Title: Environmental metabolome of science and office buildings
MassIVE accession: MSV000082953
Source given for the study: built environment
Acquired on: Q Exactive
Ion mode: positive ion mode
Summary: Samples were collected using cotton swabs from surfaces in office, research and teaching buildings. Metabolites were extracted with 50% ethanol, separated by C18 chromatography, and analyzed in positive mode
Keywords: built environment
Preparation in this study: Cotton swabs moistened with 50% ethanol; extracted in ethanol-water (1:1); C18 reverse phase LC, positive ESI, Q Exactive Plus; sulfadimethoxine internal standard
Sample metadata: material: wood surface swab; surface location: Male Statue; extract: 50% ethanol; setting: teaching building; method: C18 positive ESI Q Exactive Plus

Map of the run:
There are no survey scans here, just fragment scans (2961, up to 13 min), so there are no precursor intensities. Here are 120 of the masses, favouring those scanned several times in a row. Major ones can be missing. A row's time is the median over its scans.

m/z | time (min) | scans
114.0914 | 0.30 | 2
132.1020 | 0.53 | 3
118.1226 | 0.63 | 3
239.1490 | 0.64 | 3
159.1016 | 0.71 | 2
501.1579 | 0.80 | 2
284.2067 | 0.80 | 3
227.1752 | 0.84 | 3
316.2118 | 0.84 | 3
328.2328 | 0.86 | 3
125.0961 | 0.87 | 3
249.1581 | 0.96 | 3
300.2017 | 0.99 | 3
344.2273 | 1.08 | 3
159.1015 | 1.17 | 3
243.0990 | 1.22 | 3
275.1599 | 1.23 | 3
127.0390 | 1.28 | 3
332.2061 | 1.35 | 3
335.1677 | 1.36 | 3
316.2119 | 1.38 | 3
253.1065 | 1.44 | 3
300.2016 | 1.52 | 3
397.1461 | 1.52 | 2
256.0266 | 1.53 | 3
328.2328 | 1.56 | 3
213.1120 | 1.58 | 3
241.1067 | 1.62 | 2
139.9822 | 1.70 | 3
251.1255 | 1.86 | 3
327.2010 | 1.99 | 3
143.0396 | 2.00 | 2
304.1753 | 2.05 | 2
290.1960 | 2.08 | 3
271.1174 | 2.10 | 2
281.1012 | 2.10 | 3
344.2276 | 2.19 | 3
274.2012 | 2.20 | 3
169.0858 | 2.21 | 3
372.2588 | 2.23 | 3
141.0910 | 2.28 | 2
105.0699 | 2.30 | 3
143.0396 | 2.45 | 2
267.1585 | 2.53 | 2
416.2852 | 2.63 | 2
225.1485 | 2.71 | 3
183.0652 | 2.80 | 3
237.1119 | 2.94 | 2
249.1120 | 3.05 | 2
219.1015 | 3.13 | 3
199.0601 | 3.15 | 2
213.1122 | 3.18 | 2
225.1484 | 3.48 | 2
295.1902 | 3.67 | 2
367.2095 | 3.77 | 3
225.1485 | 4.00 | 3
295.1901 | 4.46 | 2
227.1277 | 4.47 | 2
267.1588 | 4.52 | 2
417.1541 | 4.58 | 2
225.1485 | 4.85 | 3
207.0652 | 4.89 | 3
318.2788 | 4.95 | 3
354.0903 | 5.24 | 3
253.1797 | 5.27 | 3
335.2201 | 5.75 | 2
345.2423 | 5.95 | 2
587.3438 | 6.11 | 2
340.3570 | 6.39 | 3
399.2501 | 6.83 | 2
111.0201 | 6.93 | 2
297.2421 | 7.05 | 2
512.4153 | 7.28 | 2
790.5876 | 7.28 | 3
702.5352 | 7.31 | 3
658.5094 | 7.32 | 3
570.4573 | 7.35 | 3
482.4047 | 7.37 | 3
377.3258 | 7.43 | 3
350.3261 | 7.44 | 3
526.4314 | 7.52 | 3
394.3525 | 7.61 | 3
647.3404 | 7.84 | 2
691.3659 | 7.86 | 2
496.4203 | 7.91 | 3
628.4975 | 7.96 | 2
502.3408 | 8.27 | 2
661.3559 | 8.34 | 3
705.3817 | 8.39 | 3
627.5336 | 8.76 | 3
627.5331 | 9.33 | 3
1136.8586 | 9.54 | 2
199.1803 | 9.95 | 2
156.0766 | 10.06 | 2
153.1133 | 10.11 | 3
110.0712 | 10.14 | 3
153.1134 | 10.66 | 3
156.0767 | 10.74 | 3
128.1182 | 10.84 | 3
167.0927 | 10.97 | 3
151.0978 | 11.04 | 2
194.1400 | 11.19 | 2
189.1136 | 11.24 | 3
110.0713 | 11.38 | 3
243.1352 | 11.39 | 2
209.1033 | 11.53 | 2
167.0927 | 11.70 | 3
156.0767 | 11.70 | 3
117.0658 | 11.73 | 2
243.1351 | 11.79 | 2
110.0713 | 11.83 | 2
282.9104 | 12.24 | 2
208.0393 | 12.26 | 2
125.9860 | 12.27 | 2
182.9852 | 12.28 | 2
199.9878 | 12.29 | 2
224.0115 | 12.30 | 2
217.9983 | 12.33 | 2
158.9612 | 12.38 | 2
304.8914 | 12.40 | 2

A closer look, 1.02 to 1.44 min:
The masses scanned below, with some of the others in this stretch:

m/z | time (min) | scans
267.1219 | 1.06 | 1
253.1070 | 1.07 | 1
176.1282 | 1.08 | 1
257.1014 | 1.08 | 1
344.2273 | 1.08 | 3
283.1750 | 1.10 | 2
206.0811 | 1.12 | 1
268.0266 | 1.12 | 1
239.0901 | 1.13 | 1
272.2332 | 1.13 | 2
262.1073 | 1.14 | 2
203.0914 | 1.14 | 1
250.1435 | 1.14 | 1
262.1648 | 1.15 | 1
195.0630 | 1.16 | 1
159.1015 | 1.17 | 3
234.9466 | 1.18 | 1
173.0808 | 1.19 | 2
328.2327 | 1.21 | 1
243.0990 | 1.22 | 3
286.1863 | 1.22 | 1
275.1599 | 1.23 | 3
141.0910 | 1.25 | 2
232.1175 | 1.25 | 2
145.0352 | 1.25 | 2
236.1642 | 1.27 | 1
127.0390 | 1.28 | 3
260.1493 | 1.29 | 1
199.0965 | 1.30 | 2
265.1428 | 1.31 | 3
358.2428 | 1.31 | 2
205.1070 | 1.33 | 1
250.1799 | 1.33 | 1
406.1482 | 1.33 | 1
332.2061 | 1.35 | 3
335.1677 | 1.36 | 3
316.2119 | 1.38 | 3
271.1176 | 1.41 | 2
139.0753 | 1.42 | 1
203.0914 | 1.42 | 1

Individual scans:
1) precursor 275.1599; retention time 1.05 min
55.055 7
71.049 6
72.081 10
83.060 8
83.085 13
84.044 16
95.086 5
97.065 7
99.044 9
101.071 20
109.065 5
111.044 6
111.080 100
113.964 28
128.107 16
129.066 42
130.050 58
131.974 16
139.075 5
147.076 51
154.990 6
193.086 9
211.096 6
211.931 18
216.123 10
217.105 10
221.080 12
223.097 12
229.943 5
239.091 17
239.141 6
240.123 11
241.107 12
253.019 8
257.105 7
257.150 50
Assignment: Likely formula C12H22N2O5 ([M+H]+, ion C12H23N2O5+). Confidence 0.95. Likely class: Carboxylic acids and derivatives.
Ranked candidates for C12H22N2O5 [M+H]+: N(2)-(3-hydroxy-3-methylhexanoyl)-glutamine, CCCC(C)(O)CC(=O)NC(CCC(N)=O)C(=O)O, p=0.10; 5-amino-2-(3-hydroxyheptanoylamino)-5-oxopentanoic acid, CCCCC(O)CC(=O)NC(CCC(N)=O)C(=O)O (in silico), p=0.03; other, p=0.87
Annotated peaks: 257.150 = C12H21N2O4+ loss of H2O; 240.123 = C12H18NO4+ loss of H2O + NH3; 216.123 = C10H18NO4+ loss of C2H5NO; 211.096 = C11H15O4+; 193.086 = C11H13O3+; 147.076 = C5H11N2O3+ loss of C7H12O2; 139.075 = C8H11O2+ loss of C4H12N2O3; 130.050 = C5H8NO3+ loss of C7H15NO2; 129.066 = C5H9N2O2+ loss of C7H14O3; 128.107 = C7H14NO+ loss of C5H9NO4; 111.080 = C7H11O+ loss of C5H12N2O4; 111.044 = C6H7O2+ loss of C6H16N2O3; 109.065 = C7H9O+ loss of C5H14N2O4; 101.071 = C4H9N2O+ loss of C8H14O4; 99.044 = C5H7O2+ loss of C7H16N2O3; 97.065 = C6H9O+ loss of C6H14N2O4; 95.086 = C7H11+ loss of C5H12N2O5; 84.044 = C4H6NO+ loss of C8H17NO4; 83.085 = C6H11+ loss of C6H12N2O5; 83.060 = C4H7N2+ loss of C8H16O5; 72.081 = C4H10N+; 71.049 = C4H7O+; 55.055 = C4H7+

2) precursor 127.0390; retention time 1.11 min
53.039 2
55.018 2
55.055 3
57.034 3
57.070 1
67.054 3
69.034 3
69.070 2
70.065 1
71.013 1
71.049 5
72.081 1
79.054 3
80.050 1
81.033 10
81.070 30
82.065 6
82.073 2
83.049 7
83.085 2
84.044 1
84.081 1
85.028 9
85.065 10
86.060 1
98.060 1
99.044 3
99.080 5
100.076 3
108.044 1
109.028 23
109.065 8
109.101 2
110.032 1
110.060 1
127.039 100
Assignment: The ion is C6H7O3+.

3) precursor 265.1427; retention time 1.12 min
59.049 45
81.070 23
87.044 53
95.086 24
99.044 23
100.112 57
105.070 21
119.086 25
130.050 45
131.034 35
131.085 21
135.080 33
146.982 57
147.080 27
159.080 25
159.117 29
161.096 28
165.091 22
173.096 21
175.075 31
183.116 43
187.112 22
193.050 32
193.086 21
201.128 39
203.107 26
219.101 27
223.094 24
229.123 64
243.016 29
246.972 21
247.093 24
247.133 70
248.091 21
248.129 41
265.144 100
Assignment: Likely formula C15H20O4 ([M+H]+, ion C15H21O4+). Confidence 0.97.
Annotated peaks: 265.144 = C15H21O4+ (precursor); 247.133 = C15H19O3+ loss of H2O; 229.123 = C15H17O2+ loss of 2 H2O; 219.101 = C13H15O3+ loss of C2H6O; 203.107 = C13H15O2+ loss of C2H6O2; 201.128 = C14H17O+ loss of CH2O2 + H2O; 193.086 = C11H13O3+ loss of C4H8O; 193.050 = C10H9O4+ loss of C5H12; 187.112 = C13H15O+ loss of C2H6O3; 183.116 = C14H15+; 175.075 = C11H11O2+ loss of C4H10O2; 173.096 = C12H13O+ loss of C3H8O3; 165.091 = C10H13O2+ loss of C5H8O2; 161.096 = C11H13O+ loss of C4H8O3; 159.117 = C12H15+ loss of C3H6O4; 159.080 = C11H11O+ loss of C4H10O3; 147.080 = C10H11O+ loss of C5H10O3; 135.080 = C9H11O+ loss of C6H10O3; 131.085 = C10H11+ loss of C5H10O4; 131.034 = C5H7O4+ loss of C10H14; 119.086 = C9H11+ loss of C6H10O4; 105.070 = C8H9+ loss of C7H12O4; 99.044 = C5H7O2+ loss of C10H14O2; 95.086 = C7H11+ loss of C8H10O4; 87.044 = C4H7O2+ loss of C11H14O2; 81.070 = C6H9+ loss of C9H12O4; 59.049 = C3H7O+

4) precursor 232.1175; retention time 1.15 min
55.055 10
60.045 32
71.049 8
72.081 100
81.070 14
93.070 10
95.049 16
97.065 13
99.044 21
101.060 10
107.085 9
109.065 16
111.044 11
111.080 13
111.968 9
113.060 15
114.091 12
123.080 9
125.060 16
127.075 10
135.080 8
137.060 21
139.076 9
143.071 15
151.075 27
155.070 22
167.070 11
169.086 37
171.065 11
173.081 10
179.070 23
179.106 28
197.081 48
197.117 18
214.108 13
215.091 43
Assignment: The ion is C10H18NO5+. Confidence 1.00.
Annotated peaks: 215.091 = C10H15O5+ loss of NH3; 197.081 = C10H13O4+ loss of H2O + NH3; 179.070 = C10H11O3+ loss of 2 H2O + NH3; 173.081 = C8H13O4+ loss of C2H5NO; 171.065 = C8H11O4+ loss of C2H7NO; 169.086 = C9H13O3+ loss of CH5NO2; 167.070 = C9H11O3+; 155.070 = C8H11O3+ loss of C2H7NO2; 151.075 = C9H11O2+; 143.071 = C7H11O3+ loss of C3H7NO2; 139.076 = C8H11O2+ loss of C2H7NO3; 137.060 = C8H9O2+; 135.080 = C9H11O+; 127.075 = C7H11O2+ loss of C3H7NO3; 125.060 = C7H9O2+ loss of C3H9NO3; 123.080 = C8H11O+ loss of C2H7NO4; 113.060 = C6H9O2+ loss of C4H9NO3; 111.080 = C7H11O+ loss of C3H7NO4; 111.044 = C6H7O2+ loss of C4H11NO3; 109.065 = C7H9O+ loss of C3H9NO4; 107.085 = C8H11+ loss of C2H7NO5; 101.060 = C5H9O2+ loss of C5H9NO3; 99.044 = C5H7O2+ loss of C5H11NO3; 97.065 = C6H9O+ loss of C4H9NO4; 95.049 = C6H7O+ loss of C4H11NO4; 93.070 = C7H9+ loss of C3H9NO5; 81.070 = C6H9+ loss of C4H9NO5; 71.049 = C4H7O+ loss of C6H11NO4; 55.055 = C4H7+ loss of C6H11NO5

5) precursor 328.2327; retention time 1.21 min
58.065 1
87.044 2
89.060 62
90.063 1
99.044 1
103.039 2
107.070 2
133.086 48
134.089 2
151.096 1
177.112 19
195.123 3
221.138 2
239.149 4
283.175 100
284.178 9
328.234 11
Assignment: Tentatively CCOCCOCCOCCOCCOCCOCCO (C14H30O7, [M+NH4]+). Confidence 0.63. Likely class: Organooxygen compounds.
Ranked candidates for C14H30O7 [M+NH4]+: CCOCCOCCOCCOCCOCCOCCO, p=0.63; other, p=0.37
Annotated peaks: 328.234 = C14H34NO7+ (precursor); 283.175 = C12H27O7+ loss of C2H7N; 177.112 = C8H17O4+; 133.086 = C6H13O3+; 89.060 = C4H9O2+

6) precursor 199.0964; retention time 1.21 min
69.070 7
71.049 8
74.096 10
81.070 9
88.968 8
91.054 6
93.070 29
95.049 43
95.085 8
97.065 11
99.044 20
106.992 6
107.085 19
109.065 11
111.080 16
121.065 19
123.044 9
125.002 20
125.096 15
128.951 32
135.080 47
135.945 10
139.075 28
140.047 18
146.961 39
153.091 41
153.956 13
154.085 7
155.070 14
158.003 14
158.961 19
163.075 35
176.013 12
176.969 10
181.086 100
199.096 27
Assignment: The ion is C10H15O4+. Confidence 1.00.
Annotated peaks: 199.096 = C10H15O4+ (precursor); 181.086 = C10H13O3+ loss of H2O; 163.075 = C10H11O2+ loss of 2 H2O; 155.070 = C8H11O3+ loss of C2H4O; 153.091 = C9H13O2+ loss of CH2O2; 140.047 = C7H8O3+•; 139.075 = C8H11O2+ loss of C2H4O2; 135.080 = C9H11O+ loss of CH2O2 + H2O; 125.096 = C8H13O+ loss of C2H2O3; 123.044 = C7H7O2+ loss of C3H8O2; 121.065 = C8H9O+ loss of C2H6O3; 111.080 = C7H11O+ loss of C3H4O3; 109.065 = C7H9O+ loss of C3H6O3; 107.085 = C8H11+ loss of C2H4O4; 99.044 = C5H7O2+ loss of C5H8O2; 97.065 = C6H9O+ loss of C4H6O3; 95.085 = C7H11+ loss of C3H4O4; 95.049 = C6H7O+ loss of C4H8O3; 93.070 = C7H9+ loss of C3H6O4; 91.054 = C7H7+ loss of C3H8O4; 81.070 = C6H9+ loss of C4H6O4; 71.049 = C4H7O+ loss of C6H8O3; 69.070 = C5H9+ loss of C5H6O4

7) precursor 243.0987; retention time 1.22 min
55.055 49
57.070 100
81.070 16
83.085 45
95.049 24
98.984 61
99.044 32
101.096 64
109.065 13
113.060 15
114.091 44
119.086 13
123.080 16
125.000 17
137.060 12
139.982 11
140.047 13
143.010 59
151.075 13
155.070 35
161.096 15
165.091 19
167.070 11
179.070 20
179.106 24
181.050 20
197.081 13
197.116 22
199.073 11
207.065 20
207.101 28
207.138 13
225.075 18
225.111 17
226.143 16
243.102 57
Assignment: Small ions: 165.091 C10H13O2+, 155.070 C8H11O3+, 137.060 C8H9O2+, 123.080 C8H11O+, 119.086 C9H11+, 114.091 C6H12NO+, 113.060 C6H9O2+, 109.065 C7H9O+, 101.096 C6H13O+, 99.044 C5H7O2+, 95.049 C6H7O+, 83.085 C6H11+, 81.070 C6H9+, 57.070 C4H9+, 55.055 C4H7+. No formula scored well. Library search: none.

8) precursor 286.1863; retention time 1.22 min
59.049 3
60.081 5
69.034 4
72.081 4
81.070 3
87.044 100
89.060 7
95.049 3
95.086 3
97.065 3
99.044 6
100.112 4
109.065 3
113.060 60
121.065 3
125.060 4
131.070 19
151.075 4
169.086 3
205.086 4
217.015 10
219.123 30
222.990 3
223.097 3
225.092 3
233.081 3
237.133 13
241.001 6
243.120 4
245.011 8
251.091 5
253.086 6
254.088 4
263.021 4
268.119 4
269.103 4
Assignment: No formula scored well. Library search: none.

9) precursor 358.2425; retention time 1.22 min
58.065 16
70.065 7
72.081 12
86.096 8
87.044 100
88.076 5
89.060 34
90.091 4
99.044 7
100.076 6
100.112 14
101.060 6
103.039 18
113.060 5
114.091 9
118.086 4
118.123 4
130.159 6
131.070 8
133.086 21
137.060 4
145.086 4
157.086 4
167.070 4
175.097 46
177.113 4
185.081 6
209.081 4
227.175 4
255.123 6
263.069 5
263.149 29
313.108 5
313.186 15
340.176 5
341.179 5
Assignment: Best ion formula, uncertain: C15H36NO8+. A better scan would help confirm this. Confidence 0.67.
Annotated peaks: 313.186 = C13H29O8+ loss of C2H7N; 263.149 = C12H23O6+; 185.081 = C9H13O4+; 177.113 = C8H17O4+; 175.097 = C8H15O4+; 167.070 = C9H11O3+; 157.086 = C8H13O3+; 145.086 = C7H13O3+; 137.060 = C8H9O2+; 133.086 = C6H13O3+; 131.070 = C6H11O3+; 113.060 = C6H9O2+; 103.039 = C4H7O3+; 101.060 = C5H9O2+; 99.044 = C5H7O2+; 89.060 = C4H9O2+; 87.044 = C4H7O2+

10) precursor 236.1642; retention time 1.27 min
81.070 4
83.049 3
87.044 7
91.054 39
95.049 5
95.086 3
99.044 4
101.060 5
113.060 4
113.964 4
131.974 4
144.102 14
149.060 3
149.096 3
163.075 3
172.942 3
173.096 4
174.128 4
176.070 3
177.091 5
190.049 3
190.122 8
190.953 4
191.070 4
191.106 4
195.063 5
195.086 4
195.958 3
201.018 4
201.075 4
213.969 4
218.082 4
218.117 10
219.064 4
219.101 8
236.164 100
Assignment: The ion is C14H22NO2+. Confidence 0.92.
Annotated peaks: 236.164 = C14H22NO2+ (precursor); 191.106 = C12H15O2+ loss of C2H7N; 190.122 = C12H16NO+ loss of C2H6O; 177.091 = C11H13O2+ loss of C3H9N; 174.128 = C12H16N+ loss of C2H6O2; 173.096 = C12H13O+; 163.075 = C10H11O2+ loss of C4H11N; 149.096 = C10H13O+ loss of C4H9NO; 149.060 = C9H9O2+ loss of C5H13N; 144.102 = C7H14NO2+ loss of C7H8; 113.060 = C6H9O2+ loss of C8H13N; 101.060 = C5H9O2+ loss of C9H13N; 99.044 = C5H7O2+ loss of C9H15N; 95.086 = C7H11+ loss of C7H11NO2; 95.049 = C6H7O+ loss of C8H15NO; 91.054 = C7H7+ loss of C7H15NO2; 87.044 = C4H7O2+ loss of C10H15N; 83.049 = C5H7O+ loss of C9H15NO; 81.070 = C6H9+ loss of C8H13NO2

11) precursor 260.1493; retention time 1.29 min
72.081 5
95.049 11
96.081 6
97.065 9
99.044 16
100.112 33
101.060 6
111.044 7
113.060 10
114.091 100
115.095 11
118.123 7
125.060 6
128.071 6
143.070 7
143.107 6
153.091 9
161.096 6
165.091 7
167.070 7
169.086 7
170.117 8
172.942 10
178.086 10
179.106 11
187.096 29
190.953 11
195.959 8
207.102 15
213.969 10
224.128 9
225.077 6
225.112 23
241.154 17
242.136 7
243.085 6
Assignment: The ion is C12H22NO5+. Confidence 0.99.
Annotated peaks: 225.112 = C12H17O4+ loss of H2O + NH3; 224.128 = C12H18NO3+ loss of 2 H2O; 207.102 = C12H15O3+ loss of 2 H2O + NH3; 187.096 = C9H15O4+ loss of C3H7NO; 179.106 = C11H15O2+; 178.086 = C10H12NO2+; 170.117 = C9H16NO2+ loss of C3H6O3; 169.086 = C9H13O3+ loss of C3H9NO2; 167.070 = C9H11O3+; 165.091 = C10H13O2+; 161.096 = C11H13O+; 153.091 = C9H13O2+ loss of C3H9NO3; 143.107 = C8H15O2+ loss of C4H7NO3; 143.070 = C7H11O3+ loss of C5H11NO2; 125.060 = C7H9O2+ loss of C5H13NO3; 113.060 = C6H9O2+ loss of C6H13NO3; 111.044 = C6H7O2+ loss of C6H15NO3; 101.060 = C5H9O2+ loss of C7H13NO3; 99.044 = C5H7O2+ loss of C7H15NO3; 97.065 = C6H9O+ loss of C6H13NO4; 95.049 = C6H7O+ loss of C6H15NO4

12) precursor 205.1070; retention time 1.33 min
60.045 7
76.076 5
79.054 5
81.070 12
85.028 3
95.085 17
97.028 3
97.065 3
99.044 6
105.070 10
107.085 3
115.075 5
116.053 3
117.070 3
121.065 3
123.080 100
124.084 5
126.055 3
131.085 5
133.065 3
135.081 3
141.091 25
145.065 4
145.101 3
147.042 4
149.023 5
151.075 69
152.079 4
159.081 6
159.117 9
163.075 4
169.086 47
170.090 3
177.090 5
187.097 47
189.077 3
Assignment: Likely formula C9H16O5 ([M+H]+, ion C9H17O5+). Confidence 0.95.
Annotated peaks: 187.097 = C9H15O4+ loss of H2O; 169.086 = C9H13O3+ loss of 2 H2O; 151.075 = C9H11O2+ loss of 3 H2O; 141.091 = C8H13O2+ loss of CH2O2 + H2O; 123.080 = C8H11O+; 115.075 = C6H11O2+ loss of C3H6O3; 105.070 = C8H9+; 99.044 = C5H7O2+ loss of C4H10O3; 95.085 = C7H11+ loss of C2H6O5; 81.070 = C6H9+ loss of C3H8O5; 79.054 = C6H7+

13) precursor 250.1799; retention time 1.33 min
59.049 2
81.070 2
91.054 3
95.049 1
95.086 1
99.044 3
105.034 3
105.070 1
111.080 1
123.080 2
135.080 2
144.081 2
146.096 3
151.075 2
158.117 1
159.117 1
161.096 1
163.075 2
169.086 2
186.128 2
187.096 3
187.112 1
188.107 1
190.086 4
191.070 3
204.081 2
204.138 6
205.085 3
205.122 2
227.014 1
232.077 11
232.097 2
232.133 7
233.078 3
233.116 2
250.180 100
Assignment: Best ion formula, uncertain: C15H24NO2+. Confidence 0.86.
Ranked candidates for C15H20O2 [M+NH4]+: C=C1C(=O)OC2CC3(C)CCCC(=C)C3CC12, p=0.26; Atractylenolide II, C=C1CCCC2(C)CC3OC(=O)C(C)=C3CC12, p=0.06; other, p=0.68
Annotated peaks: 250.180 = C15H24NO2+ (precursor); 205.122 = C13H17O2+ loss of C2H7N; 204.138 = C13H18NO+ loss of C2H6O; 188.107 = C12H14NO+; 187.112 = C13H15O+; 186.128 = C13H16N+; 163.075 = C10H11O2+ loss of C5H13N; 161.096 = C11H13O+ loss of C4H11NO; 159.117 = C12H15+ loss of C3H9NO2; 158.117 = C8H16NO2+ loss of C7H8; 151.075 = C9H11O2+ loss of C6H13N; 146.096 = C10H12N+ loss of C5H12O2; 135.080 = C9H11O+ loss of C6H13NO; 123.080 = C8H11O+ loss of C7H13NO; 111.080 = C7H11O+ loss of C8H13NO; 105.070 = C8H9+ loss of C7H15NO2; 105.034 = C7H5O+ loss of C8H19NO; 99.044 = C5H7O2+ loss of C10H17N; 95.086 = C7H11+ loss of C8H13NO2; 95.049 = C6H7O+ loss of C9H17NO; 91.054 = C7H7+ loss of C8H17NO2; 81.070 = C6H9+ loss of C9H15NO2; 59.049 = C3H7O+ loss of C12H17NO

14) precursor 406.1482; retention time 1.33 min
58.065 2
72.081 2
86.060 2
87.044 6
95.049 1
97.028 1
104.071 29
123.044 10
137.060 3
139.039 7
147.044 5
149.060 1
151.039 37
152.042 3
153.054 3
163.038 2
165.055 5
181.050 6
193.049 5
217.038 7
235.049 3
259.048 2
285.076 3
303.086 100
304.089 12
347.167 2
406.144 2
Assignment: Likely formula C20H23NO8 ([M+H]+, ion C20H24NO8+). Confidence 0.95. Likely class: Flavonoids.
Ranked candidates for C20H23NO8 [M+H]+: O=C(O)CCCNCc1c(O)cc(O)c2c1OC(c1ccc(O)c(O)c1)C(O)C2 (in silico), p=0.20; other, p=0.80
Annotated peaks: 303.086 = C16H15O6+ loss of C4H9NO2; 193.049 = C10H9O4+; 181.050 = C9H9O4+; 165.055 = C9H9O3+; 151.039 = C8H7O3+; 147.044 = C9H7O2+; 139.039 = C7H7O3+; 123.044 = C7H7O2+; 104.071 = C4H10NO2+; 87.044 = C4H7O2+

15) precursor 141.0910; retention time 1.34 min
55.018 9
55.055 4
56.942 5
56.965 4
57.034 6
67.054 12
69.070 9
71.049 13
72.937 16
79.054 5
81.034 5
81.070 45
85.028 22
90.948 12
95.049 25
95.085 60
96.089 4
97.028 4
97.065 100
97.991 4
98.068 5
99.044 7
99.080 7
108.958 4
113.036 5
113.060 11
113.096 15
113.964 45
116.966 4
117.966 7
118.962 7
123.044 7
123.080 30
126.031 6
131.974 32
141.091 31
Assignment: The ion is C8H13O2+. Confidence 1.00.
Annotated peaks: 141.091 = C8H13O2+ (precursor); 123.080 = C8H11O+ loss of H2O; 113.096 = C7H13O+ loss of CO; 113.060 = C6H9O2+ loss of C2H4; 99.080 = C6H11O+ loss of C2H2O; 99.044 = C5H7O2+ loss of C3H6; 97.065 = C6H9O+ loss of C2H4O; 95.085 = C7H11+ loss of CH2O2; 95.049 = C6H7O+ loss of C2H6O; 85.028 = C4H5O2+ loss of C4H8; 81.070 = C6H9+ loss of C2H4O2; 81.034 = C5H5O+ loss of C3H8O; 79.054 = C6H7+ loss of C2H6O2; 71.049 = C4H7O+ loss of C4H6O; 69.070 = C5H9+ loss of C3H4O2; 67.054 = C5H7+ loss of C3H6O2; 57.034 = C3H5O+ loss of C5H8O; 55.055 = C4H7+ loss of C4H6O2; 55.018 = C3H3O+ loss of C5H10O

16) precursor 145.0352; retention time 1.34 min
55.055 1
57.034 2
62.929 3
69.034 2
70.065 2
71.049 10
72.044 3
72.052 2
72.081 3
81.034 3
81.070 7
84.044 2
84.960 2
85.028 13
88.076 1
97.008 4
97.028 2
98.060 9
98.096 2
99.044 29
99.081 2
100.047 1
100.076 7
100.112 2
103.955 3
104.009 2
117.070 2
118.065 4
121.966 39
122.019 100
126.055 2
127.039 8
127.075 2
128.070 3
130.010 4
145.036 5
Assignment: Small ions: 99.044 C5H7O2+, 85.028 C4H5O2+, 71.049 C4H7O+. No formula scored well. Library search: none.

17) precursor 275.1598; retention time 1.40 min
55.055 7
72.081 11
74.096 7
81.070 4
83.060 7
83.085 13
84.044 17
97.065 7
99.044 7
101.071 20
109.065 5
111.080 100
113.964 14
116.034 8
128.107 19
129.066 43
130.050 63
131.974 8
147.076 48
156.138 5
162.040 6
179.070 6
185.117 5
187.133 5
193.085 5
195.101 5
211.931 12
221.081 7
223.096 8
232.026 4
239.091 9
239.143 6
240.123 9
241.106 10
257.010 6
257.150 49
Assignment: Likely formula C12H22N2O5 ([M+H]+, ion C12H23N2O5+). Confidence 0.94. Likely class: Carboxylic acids and derivatives.
Ranked candidates for C12H22N2O5 [M+H]+: N(2)-(3-hydroxy-3-methylhexanoyl)-glutamine, CCCC(C)(O)CC(=O)NC(CCC(N)=O)C(=O)O, p=0.10; 5-amino-2-(3-hydroxyheptanoylamino)-5-oxopentanoic acid, CCCCC(O)CC(=O)NC(CCC(N)=O)C(=O)O (in silico), p=0.03; other, p=0.87
Annotated peaks: 257.150 = C12H21N2O4+ loss of H2O; 240.123 = C12H18NO4+ loss of H2O + NH3; 195.101 = C11H15O3+; 193.085 = C11H13O3+; 187.133 = C10H19O3+ loss of C2H4N2O2; 185.117 = C10H17O3+ loss of C2H6N2O2; 179.070 = C10H11O3+; 162.040 = C5H8NO5+ loss of C7H15N; 156.138 = C9H18NO+ loss of C3H5NO4; 147.076 = C5H11N2O3+ loss of C7H12O2; 130.050 = C5H8NO3+ loss of C7H15NO2; 129.066 = C5H9N2O2+ loss of C7H14O3; 128.107 = C7H14NO+ loss of C5H9NO4; 116.034 = C4H6NO3+ loss of C8H17NO2; 111.080 = C7H11O+ loss of C5H12N2O4; 109.065 = C7H9O+ loss of C5H14N2O4; 101.071 = C4H9N2O+ loss of C8H14O4; 99.044 = C5H7O2+ loss of C7H16N2O3; 97.065 = C6H9O+ loss of C6H14N2O4; 84.044 = C4H6NO+ loss of C8H17NO4; 83.085 = C6H11+ loss of C6H12N2O5; 83.060 = C4H7N2+ loss of C8H16O5; 81.070 = C6H9+ loss of C6H14N2O5; 74.096 = C4H12N+; 72.081 = C4H10N+; 55.055 = C4H7+

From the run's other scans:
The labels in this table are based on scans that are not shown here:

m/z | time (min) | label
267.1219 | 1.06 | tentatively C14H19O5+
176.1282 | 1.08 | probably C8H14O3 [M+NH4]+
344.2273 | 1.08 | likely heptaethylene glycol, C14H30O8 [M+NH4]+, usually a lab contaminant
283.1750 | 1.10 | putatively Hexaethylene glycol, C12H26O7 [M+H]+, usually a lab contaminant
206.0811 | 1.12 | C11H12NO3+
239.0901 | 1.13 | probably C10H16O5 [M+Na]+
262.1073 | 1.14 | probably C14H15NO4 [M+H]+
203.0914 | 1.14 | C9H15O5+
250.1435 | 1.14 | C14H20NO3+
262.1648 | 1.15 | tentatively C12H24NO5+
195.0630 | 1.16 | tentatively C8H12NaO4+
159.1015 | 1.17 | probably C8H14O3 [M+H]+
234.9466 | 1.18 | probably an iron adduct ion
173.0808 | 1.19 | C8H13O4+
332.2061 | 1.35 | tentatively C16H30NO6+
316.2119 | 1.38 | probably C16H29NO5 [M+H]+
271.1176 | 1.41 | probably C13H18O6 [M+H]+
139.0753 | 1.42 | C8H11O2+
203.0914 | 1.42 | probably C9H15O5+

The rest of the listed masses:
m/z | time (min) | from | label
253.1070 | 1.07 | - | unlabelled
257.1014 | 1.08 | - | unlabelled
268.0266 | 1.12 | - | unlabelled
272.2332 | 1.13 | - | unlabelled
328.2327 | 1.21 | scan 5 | tentatively CCOCCOCCOCCOCCOCCOCCO, C14H30O7 [M+NH4]+, usually a lab contaminant
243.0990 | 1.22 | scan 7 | unlabelled
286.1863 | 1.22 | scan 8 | unlabelled
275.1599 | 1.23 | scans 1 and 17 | probably C12H22N2O5 [M+H]+
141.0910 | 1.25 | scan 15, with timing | probably [M+H-H2O]+ of the molecule that gives 159.1015 (C8H14O3)
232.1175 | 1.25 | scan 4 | C10H18NO5+
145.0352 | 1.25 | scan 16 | unlabelled
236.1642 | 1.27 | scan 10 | C14H22NO2+
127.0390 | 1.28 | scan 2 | probably C6H7O3+
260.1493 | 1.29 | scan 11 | C12H22NO5+
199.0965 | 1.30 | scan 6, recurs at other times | C10H15O4+ (perhaps background, or a peak's tail)
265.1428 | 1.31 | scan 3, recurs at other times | probably C15H20O4 [M+H]+ (perhaps background, or a peak's tail)
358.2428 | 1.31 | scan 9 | tentatively C15H36NO8+
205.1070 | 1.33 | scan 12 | probably C9H16O5 [M+H]+
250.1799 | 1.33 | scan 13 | tentatively C15H24NO2+
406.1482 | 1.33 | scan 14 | probably C20H23NO8 [M+H]+
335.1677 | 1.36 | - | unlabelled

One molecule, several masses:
- At 1.17 min, 2 masses probably come from one molecule, C8H14O3: 159.1015 [M+H]+ and 141.0910 [M+H-H2O]+.